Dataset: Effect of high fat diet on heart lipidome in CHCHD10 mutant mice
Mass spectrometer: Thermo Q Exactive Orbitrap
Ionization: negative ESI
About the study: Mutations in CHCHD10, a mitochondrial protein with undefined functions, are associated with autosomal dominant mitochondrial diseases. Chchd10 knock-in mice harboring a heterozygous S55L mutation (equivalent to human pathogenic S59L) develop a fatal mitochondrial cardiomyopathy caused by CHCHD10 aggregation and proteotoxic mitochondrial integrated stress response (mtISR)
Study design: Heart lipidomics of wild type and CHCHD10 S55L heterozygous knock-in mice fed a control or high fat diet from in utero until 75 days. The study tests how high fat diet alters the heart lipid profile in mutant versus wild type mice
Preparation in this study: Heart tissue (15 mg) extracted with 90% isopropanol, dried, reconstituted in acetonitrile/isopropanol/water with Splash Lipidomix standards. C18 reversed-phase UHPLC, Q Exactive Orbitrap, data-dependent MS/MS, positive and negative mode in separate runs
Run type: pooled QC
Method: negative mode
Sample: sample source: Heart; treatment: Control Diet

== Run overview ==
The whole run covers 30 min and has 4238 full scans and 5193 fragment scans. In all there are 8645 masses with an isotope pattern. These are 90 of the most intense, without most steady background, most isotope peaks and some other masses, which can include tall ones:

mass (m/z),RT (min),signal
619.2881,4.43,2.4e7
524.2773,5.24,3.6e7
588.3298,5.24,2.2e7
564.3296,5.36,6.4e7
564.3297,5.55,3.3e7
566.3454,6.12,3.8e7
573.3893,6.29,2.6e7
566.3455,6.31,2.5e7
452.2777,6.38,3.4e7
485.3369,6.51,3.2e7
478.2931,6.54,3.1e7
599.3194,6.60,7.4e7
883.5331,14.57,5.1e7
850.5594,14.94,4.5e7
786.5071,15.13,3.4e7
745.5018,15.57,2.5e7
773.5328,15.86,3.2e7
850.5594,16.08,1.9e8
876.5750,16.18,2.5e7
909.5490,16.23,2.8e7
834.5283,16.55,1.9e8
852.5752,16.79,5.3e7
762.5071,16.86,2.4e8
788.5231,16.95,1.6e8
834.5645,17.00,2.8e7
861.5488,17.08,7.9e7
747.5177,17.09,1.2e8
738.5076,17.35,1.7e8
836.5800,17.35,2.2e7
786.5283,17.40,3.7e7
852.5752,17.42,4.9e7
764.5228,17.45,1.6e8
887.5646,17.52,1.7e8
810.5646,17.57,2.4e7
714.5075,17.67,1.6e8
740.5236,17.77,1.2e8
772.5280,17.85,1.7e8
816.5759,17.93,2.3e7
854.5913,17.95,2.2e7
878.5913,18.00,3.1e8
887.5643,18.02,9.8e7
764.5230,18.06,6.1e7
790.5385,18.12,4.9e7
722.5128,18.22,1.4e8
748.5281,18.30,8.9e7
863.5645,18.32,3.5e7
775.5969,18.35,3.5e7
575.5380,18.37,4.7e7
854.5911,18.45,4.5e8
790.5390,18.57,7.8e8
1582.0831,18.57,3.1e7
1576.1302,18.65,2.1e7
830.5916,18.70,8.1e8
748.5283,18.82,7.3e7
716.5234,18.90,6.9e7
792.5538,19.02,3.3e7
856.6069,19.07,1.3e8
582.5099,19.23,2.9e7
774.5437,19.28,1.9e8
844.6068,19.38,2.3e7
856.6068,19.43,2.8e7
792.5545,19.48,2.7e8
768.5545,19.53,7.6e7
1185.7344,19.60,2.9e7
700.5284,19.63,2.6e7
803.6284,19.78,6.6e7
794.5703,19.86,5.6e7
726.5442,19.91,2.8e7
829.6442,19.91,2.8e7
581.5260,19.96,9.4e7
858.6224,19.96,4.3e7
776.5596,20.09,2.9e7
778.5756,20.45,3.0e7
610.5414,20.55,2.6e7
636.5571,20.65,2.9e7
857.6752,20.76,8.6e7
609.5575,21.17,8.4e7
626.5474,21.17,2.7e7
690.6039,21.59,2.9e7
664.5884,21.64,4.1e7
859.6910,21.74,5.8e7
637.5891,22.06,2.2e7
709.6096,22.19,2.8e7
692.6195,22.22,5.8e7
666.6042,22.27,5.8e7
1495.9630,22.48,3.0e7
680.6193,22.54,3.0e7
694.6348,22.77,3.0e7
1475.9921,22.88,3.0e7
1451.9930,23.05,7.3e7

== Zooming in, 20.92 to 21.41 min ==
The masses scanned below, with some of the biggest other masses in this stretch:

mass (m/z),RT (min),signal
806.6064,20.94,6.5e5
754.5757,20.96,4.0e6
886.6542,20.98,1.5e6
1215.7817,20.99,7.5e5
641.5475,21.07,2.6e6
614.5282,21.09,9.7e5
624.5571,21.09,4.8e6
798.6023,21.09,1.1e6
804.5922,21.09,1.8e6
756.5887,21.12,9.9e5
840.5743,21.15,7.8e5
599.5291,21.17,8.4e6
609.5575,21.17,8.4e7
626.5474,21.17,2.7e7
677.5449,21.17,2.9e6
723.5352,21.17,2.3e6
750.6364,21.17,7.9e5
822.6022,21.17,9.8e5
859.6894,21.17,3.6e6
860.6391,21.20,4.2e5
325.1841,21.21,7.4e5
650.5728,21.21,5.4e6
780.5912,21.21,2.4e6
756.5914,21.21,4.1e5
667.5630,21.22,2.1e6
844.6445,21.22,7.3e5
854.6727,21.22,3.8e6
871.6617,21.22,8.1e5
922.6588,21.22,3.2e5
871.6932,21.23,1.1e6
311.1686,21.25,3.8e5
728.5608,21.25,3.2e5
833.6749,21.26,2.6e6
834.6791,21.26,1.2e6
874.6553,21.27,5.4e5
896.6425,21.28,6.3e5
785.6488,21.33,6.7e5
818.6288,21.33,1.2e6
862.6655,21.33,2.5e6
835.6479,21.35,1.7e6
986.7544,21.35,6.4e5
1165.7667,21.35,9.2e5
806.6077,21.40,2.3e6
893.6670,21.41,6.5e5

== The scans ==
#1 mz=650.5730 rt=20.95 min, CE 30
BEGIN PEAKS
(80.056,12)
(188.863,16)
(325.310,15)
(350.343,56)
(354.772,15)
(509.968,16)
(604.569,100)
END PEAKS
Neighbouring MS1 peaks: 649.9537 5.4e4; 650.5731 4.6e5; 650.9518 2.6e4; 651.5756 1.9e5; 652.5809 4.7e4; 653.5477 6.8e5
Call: Composition C40H76NO5-; not identified further. (p = 0.96).
Peaks: 350.343 C23H44NO- | 604.569 C39H74NO3- (CH2O2 lost)

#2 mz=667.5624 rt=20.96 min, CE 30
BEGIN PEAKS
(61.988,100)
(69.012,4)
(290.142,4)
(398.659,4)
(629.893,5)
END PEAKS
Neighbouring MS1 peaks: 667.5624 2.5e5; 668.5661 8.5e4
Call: Elutes with scan 1, and the two masses fit one molecule, C39H75NO3, as [M+HCOO]- there and [M+NO3]- here. Going by this scan only: Formula candidates: C39H75N2O6-, score 0.64.

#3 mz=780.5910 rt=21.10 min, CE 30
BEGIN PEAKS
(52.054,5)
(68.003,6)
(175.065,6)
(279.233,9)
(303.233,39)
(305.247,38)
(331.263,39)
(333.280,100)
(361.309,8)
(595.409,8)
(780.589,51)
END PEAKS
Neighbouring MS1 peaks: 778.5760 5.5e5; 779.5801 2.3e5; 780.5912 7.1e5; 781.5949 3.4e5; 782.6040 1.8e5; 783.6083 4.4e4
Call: C45H83NO7P-; most likely C45H84NO7P as [M-H]-. No structure assigned. (p = 0.97).
Peaks: 279.233 C18H31O2- | 303.233 C20H31O2- | 331.263 C22H35O2- | 333.280 C22H37O2- | 780.589 precursor

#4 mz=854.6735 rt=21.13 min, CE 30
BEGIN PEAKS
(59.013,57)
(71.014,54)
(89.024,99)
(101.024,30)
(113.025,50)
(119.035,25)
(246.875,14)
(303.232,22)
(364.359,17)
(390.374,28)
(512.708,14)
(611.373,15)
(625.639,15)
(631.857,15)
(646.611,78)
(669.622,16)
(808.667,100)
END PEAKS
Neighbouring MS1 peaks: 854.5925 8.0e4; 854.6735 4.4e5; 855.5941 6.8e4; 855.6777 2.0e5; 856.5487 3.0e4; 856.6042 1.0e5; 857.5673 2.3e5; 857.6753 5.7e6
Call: Best ion formula, uncertain: C49H92NO10-. (p = 0.75).
Peaks: 59.013 C2H3O2- | 71.014 C3H3O2- | 89.024 C3H5O3- | 101.024 C4H5O3- | 113.025 C5H5O3- | 119.035 C4H7O4- | 303.232 C20H31O2- | 364.359 C24H46NO- | 390.374 C26H48NO- | 669.622 C48H79N-• | 808.667 C48H90NO8- (CH2O2 lost)

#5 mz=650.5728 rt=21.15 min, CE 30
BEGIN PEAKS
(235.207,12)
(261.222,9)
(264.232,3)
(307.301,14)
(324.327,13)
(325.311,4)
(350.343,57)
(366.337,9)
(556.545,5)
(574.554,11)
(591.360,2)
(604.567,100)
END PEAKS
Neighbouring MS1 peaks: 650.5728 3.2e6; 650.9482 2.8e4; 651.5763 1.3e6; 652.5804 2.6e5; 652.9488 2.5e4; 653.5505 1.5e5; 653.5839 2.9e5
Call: Composition C40H76NO5-; not identified further. (p = 1.00).
Peaks: 235.207 C16H27O- | 261.222 C18H29O- | 307.301 C21H39O- | 324.327 C21H42NO- | 350.343 C23H44NO- | 366.337 C23H44NO2- | 556.545 C38H70NO- (C2H6O4 lost) | 604.567 C39H74NO3- (CH2O2 lost)

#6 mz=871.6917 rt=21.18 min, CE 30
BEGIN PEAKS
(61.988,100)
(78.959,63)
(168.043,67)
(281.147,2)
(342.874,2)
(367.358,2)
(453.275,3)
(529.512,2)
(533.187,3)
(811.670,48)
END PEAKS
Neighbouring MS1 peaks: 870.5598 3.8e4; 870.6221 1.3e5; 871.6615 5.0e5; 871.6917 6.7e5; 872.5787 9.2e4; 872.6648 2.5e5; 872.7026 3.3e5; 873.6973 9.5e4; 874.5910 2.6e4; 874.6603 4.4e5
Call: sphingomyelin; SM 43:2;O2; C48H95N2O6P; [M+HCOO]-.
Peaks: 78.959 O3P- | 168.043 C4H11NO4P- | 811.670 C47H92N2O6P- (C2H4O2 lost)

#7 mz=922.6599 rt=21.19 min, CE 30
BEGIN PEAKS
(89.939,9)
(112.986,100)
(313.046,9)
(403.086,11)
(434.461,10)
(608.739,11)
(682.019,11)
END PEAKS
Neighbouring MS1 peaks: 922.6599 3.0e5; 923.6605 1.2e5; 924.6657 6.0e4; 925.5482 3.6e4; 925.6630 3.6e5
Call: Comes out with scan 4, and the two masses fit one molecule, C48H91NO8, as [M+HCOO]- there and [M+HCOO+HCOONa]- here. That would make the ion C50H93NNaO12-.
Peaks: 112.986 C2H2NaO4- | 403.086 C14H20NaO12-

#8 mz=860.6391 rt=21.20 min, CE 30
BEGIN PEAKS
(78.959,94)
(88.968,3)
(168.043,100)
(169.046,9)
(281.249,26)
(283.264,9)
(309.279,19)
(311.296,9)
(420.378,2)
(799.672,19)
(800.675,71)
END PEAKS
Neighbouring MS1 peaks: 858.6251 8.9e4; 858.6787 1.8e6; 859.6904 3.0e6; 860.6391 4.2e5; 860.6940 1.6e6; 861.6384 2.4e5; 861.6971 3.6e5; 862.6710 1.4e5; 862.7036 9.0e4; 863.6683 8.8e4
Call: C47H91NO10P-; most likely C46H90NO8P as [M+HCOO]-. No structure assigned. (p = 0.96). Likely class: Glycerophospholipids.
Peaks: 78.959 O3P- | 168.043 C4H11NO4P- | 281.249 C18H33O2- | 283.264 C18H35O2- | 309.279 C20H37O2- | 311.296 C20H39O2-

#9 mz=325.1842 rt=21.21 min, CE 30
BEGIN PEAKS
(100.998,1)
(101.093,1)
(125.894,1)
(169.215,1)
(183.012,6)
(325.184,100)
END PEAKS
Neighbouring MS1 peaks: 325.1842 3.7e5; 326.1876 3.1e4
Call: Best ion formula, uncertain: C18H29O3S-. (p = 0.55).
Peaks: 183.012 C8H7O3S- (C10H22 lost) | 325.184 precursor

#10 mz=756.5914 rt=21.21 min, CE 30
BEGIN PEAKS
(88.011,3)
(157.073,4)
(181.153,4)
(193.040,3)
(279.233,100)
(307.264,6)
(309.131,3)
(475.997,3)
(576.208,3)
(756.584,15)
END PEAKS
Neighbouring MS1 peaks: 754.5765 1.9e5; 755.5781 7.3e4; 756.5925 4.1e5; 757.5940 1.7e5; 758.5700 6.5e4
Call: Likely the lipid PE O-38:2 (C43H84NO7P, [M-H]-). (p = 0.81).
Peaks: 279.233 C18H31O2- | 307.264 C20H35O2- | 756.584 precursor

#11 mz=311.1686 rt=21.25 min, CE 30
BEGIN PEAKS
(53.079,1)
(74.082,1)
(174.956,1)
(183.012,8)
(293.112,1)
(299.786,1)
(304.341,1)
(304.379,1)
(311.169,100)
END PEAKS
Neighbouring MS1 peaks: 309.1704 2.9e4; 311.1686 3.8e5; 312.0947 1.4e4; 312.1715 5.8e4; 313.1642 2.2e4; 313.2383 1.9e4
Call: Likely C11-LAS, CCCCCCC(CCCC)c1ccc(S(=O)(=O)O)cc1 or a close isomer (C17H28O3S, [M-H]-). (p = 0.72).
Peaks: 183.012 C8H7O3S- (C9H20 lost) | 311.169 precursor
Candidates for C17H28O3S [M-H]-, with the chance of each: C11-LAS, CCCCCCC(CCCC)c1ccc(S(=O)(=O)O)cc1: 0.33 | 4-undecan-3-ylbenzenesulfonic acid, CCCCCCCCC(CC)c1ccc(S(=O)(=O)O)cc1: 0.13 | 4-undecylbenzenesulfonic acid, CCCCCCCCCCCc1ccc(S(=O)(=O)O)cc1: 0.04 | other: 0.50

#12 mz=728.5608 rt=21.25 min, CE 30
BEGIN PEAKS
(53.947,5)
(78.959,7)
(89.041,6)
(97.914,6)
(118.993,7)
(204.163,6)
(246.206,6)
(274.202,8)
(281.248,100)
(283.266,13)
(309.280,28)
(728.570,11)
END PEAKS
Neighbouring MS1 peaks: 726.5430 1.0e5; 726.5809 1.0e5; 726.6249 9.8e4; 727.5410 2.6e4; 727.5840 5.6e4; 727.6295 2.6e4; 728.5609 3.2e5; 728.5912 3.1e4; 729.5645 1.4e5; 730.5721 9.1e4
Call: C41H79NO7P-; most likely C41H80NO7P as [M-H]-. No structure assigned. (p = 0.93). Likely class: Glycerophospholipids.
Peaks: 78.959 O3P- | 274.202 C14H28NO4- | 281.248 C18H33O2- | 309.280 C20H37O2-

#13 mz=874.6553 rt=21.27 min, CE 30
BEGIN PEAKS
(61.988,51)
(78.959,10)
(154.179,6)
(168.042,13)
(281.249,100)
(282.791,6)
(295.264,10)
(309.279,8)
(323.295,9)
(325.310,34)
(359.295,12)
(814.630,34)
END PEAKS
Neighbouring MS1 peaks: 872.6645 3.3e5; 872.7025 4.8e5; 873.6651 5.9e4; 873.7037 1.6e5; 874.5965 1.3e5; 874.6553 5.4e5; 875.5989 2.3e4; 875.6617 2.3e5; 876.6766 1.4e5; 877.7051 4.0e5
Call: Level 3: PC 18:1_21:0 | C47H92NO8P | [M+HCOO]-.
Peaks: 78.959 O3P- | 168.042 C4H11NO4P- | 281.249 C18H33O2- | 295.264 C19H35O2- | 309.279 C20H37O2- | 323.295 C21H39O2- | 325.310 C21H41O2- | 359.295 C24H39O2- | 814.630 C46H89NO8P- (C2H4O2 lost)

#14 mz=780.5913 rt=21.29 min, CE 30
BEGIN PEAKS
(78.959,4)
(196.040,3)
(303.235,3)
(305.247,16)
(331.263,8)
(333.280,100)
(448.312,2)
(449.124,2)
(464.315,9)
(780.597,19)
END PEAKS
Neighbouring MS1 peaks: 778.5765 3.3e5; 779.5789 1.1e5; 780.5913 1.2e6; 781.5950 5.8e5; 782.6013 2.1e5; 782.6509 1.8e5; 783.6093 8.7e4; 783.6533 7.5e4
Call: C45H83NO7P-; most likely C45H84NO7P as [M-H]-. No structure assigned. (p = 0.96).
Peaks: 331.263 C22H35O2- | 333.280 C22H37O2- | 464.315 C23H47NO6P- | 780.597 precursor

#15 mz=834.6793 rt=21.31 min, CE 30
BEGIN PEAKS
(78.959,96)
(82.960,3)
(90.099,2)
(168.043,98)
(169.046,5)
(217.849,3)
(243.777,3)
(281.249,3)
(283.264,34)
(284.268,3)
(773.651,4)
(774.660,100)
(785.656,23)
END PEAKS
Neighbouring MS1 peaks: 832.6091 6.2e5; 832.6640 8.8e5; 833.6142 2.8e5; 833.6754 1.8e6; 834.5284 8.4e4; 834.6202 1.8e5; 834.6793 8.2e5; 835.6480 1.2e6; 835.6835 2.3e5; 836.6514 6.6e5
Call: Likely the lipid SM 40:0;O2 (C45H93N2O6P, [M+HCOO]-). What was isolated is the M+1 isotope of that ion. (p = 0.75)

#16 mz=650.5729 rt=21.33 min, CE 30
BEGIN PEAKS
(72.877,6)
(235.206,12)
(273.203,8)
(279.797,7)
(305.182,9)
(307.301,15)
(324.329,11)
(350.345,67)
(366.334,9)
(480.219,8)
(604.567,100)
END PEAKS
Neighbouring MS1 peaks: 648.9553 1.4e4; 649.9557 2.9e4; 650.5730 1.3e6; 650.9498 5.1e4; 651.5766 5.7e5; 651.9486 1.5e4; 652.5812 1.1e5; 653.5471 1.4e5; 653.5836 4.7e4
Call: Composition C40H76NO5-; not identified further. A better scan would help confirm this. (p = 0.97).
Peaks: 235.206 C16H27O- | 307.301 C21H39O- | 604.567 C39H74NO3- (CH2O2 lost)

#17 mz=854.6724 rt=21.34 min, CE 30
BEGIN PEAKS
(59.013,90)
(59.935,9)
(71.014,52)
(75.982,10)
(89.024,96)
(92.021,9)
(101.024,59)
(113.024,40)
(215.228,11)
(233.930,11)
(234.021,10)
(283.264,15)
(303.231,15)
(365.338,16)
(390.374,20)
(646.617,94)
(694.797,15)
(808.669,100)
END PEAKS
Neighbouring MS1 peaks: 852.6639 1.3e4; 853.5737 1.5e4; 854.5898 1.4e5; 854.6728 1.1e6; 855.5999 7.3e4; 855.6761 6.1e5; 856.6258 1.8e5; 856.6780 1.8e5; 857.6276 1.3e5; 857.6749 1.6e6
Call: Best ion formula, uncertain: C49H92NO10-. A better scan would help confirm this. (p = 0.74).
Peaks: 59.013 C2H3O2- | 71.014 C3H3O2- | 89.024 C3H5O3- | 101.024 C4H5O3- | 113.024 C5H5O3- | 283.264 C18H35O2- | 390.374 C26H48NO-

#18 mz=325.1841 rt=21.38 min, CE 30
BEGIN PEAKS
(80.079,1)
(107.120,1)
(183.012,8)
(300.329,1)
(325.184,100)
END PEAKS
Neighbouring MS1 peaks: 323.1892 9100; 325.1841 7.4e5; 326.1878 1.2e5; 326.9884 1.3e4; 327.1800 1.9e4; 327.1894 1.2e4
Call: C18H29O3S-; most likely C18H30O3S as [M-H]-. No structure assigned. (p = 0.83). Likely class: Benzene and substituted derivatives.
Peaks: 183.012 C8H7O3S- (C10H22 lost) | 325.184 precursor

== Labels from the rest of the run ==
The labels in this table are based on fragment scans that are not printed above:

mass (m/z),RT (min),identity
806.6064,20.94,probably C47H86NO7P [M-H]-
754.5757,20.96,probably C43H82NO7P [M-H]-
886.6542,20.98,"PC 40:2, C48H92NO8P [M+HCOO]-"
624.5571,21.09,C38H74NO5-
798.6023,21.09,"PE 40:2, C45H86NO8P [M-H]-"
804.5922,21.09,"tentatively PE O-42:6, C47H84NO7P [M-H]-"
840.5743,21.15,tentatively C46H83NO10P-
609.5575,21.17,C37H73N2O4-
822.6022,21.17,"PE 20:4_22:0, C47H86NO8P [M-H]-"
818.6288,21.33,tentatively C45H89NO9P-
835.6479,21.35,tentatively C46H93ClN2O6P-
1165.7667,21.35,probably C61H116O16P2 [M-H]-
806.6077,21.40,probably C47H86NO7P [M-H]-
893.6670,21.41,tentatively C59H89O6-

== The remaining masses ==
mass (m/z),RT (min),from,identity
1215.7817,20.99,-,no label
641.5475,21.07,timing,probably [M+NO3]- of the molecule that gives 624.5571 (C37H73NO3)
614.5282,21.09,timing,probably [M+Cl]- of the molecule that gives 624.5571 (C37H73NO3)
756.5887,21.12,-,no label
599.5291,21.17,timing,probably [M+Cl]- of the molecule that gives 609.5575 (C36H72N2O2)
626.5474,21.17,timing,probably [M+Na-2H]- of the molecule that gives 650.5728 (C39H75NO3)
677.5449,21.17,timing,probably [M+HCOO+HCOONa]- of the molecule that gives 609.5575 (C36H72N2O2)
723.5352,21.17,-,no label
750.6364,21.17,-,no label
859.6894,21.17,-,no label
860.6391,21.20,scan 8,probably C46H90NO8P [M+HCOO]-
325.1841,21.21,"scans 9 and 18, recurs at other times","probably C18H30O3S [M-H]- (perhaps background, or a peak's tail)"
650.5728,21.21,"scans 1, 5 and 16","C40H76NO5-, which with 667.5630 and 626.5474 fits [M+HCOO]- of C39H75NO3"
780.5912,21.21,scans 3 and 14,probably C45H84NO7P [M-H]-
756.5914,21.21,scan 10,"likely PE O-38:2, C43H84NO7P [M-H]-"
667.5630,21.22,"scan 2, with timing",probably [M+NO3]- of the molecule that gives 650.5728 (C39H75NO3)
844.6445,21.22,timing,probably [M+Cl]- of the molecule that gives 854.6727 (tentatively C48H91NO8)
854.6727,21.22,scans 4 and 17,"tentatively C49H92NO10-, which with 844.6445, 871.6617 and 922.6588 fits [M+HCOO]- of C48H91NO8"
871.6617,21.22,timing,probably [M+NO3]- of the molecule that gives 854.6727 (tentatively C48H91NO8)
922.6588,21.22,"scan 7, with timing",probably [M+HCOO+HCOONa]- of the molecule that gives 854.6727 (tentatively C48H91NO8)
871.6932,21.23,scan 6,"SM 43:2;O2, C48H95N2O6P [M+HCOO]-"
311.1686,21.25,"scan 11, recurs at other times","likely C11-LAS or an isomer, C17H28O3S [M-H]-, usually a lab contaminant (perhaps background, or a peak's tail)"
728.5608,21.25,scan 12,probably C41H80NO7P [M-H]-
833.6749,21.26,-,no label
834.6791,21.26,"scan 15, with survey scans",probably an isotope peak of 833.6749
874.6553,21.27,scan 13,"PC 18:1_21:0, C47H92NO8P [M+HCOO]-"
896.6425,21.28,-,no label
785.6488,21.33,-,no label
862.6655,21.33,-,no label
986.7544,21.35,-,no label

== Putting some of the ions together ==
- At 21.09 min, 3 masses probably come from one molecule, C37H73NO3: 624.5571 [M+HCOO]-, 614.5282 [M+Cl]- and 641.5475 [M+NO3]-.
- At 21.17 min, 3 masses probably come from one molecule, C36H72N2O2: 609.5575 [M+HCOO]-, 599.5291 [M+Cl]- and 677.5449 [M+HCOO+HCOONa]-.
- At 21.21 min, 3 masses probably come from one molecule, C39H75NO3: 650.5728 [M+HCOO]-, 667.5630 [M+NO3]- and 626.5474 [M+Na-2H]-.
- At 21.22 min, 4 masses probably come from one molecule, C48H91NO8: 854.6727 [M+HCOO]-, 844.6445 [M+Cl]-, 871.6617 [M+NO3]- and 922.6588 [M+HCOO+HCOONa]-.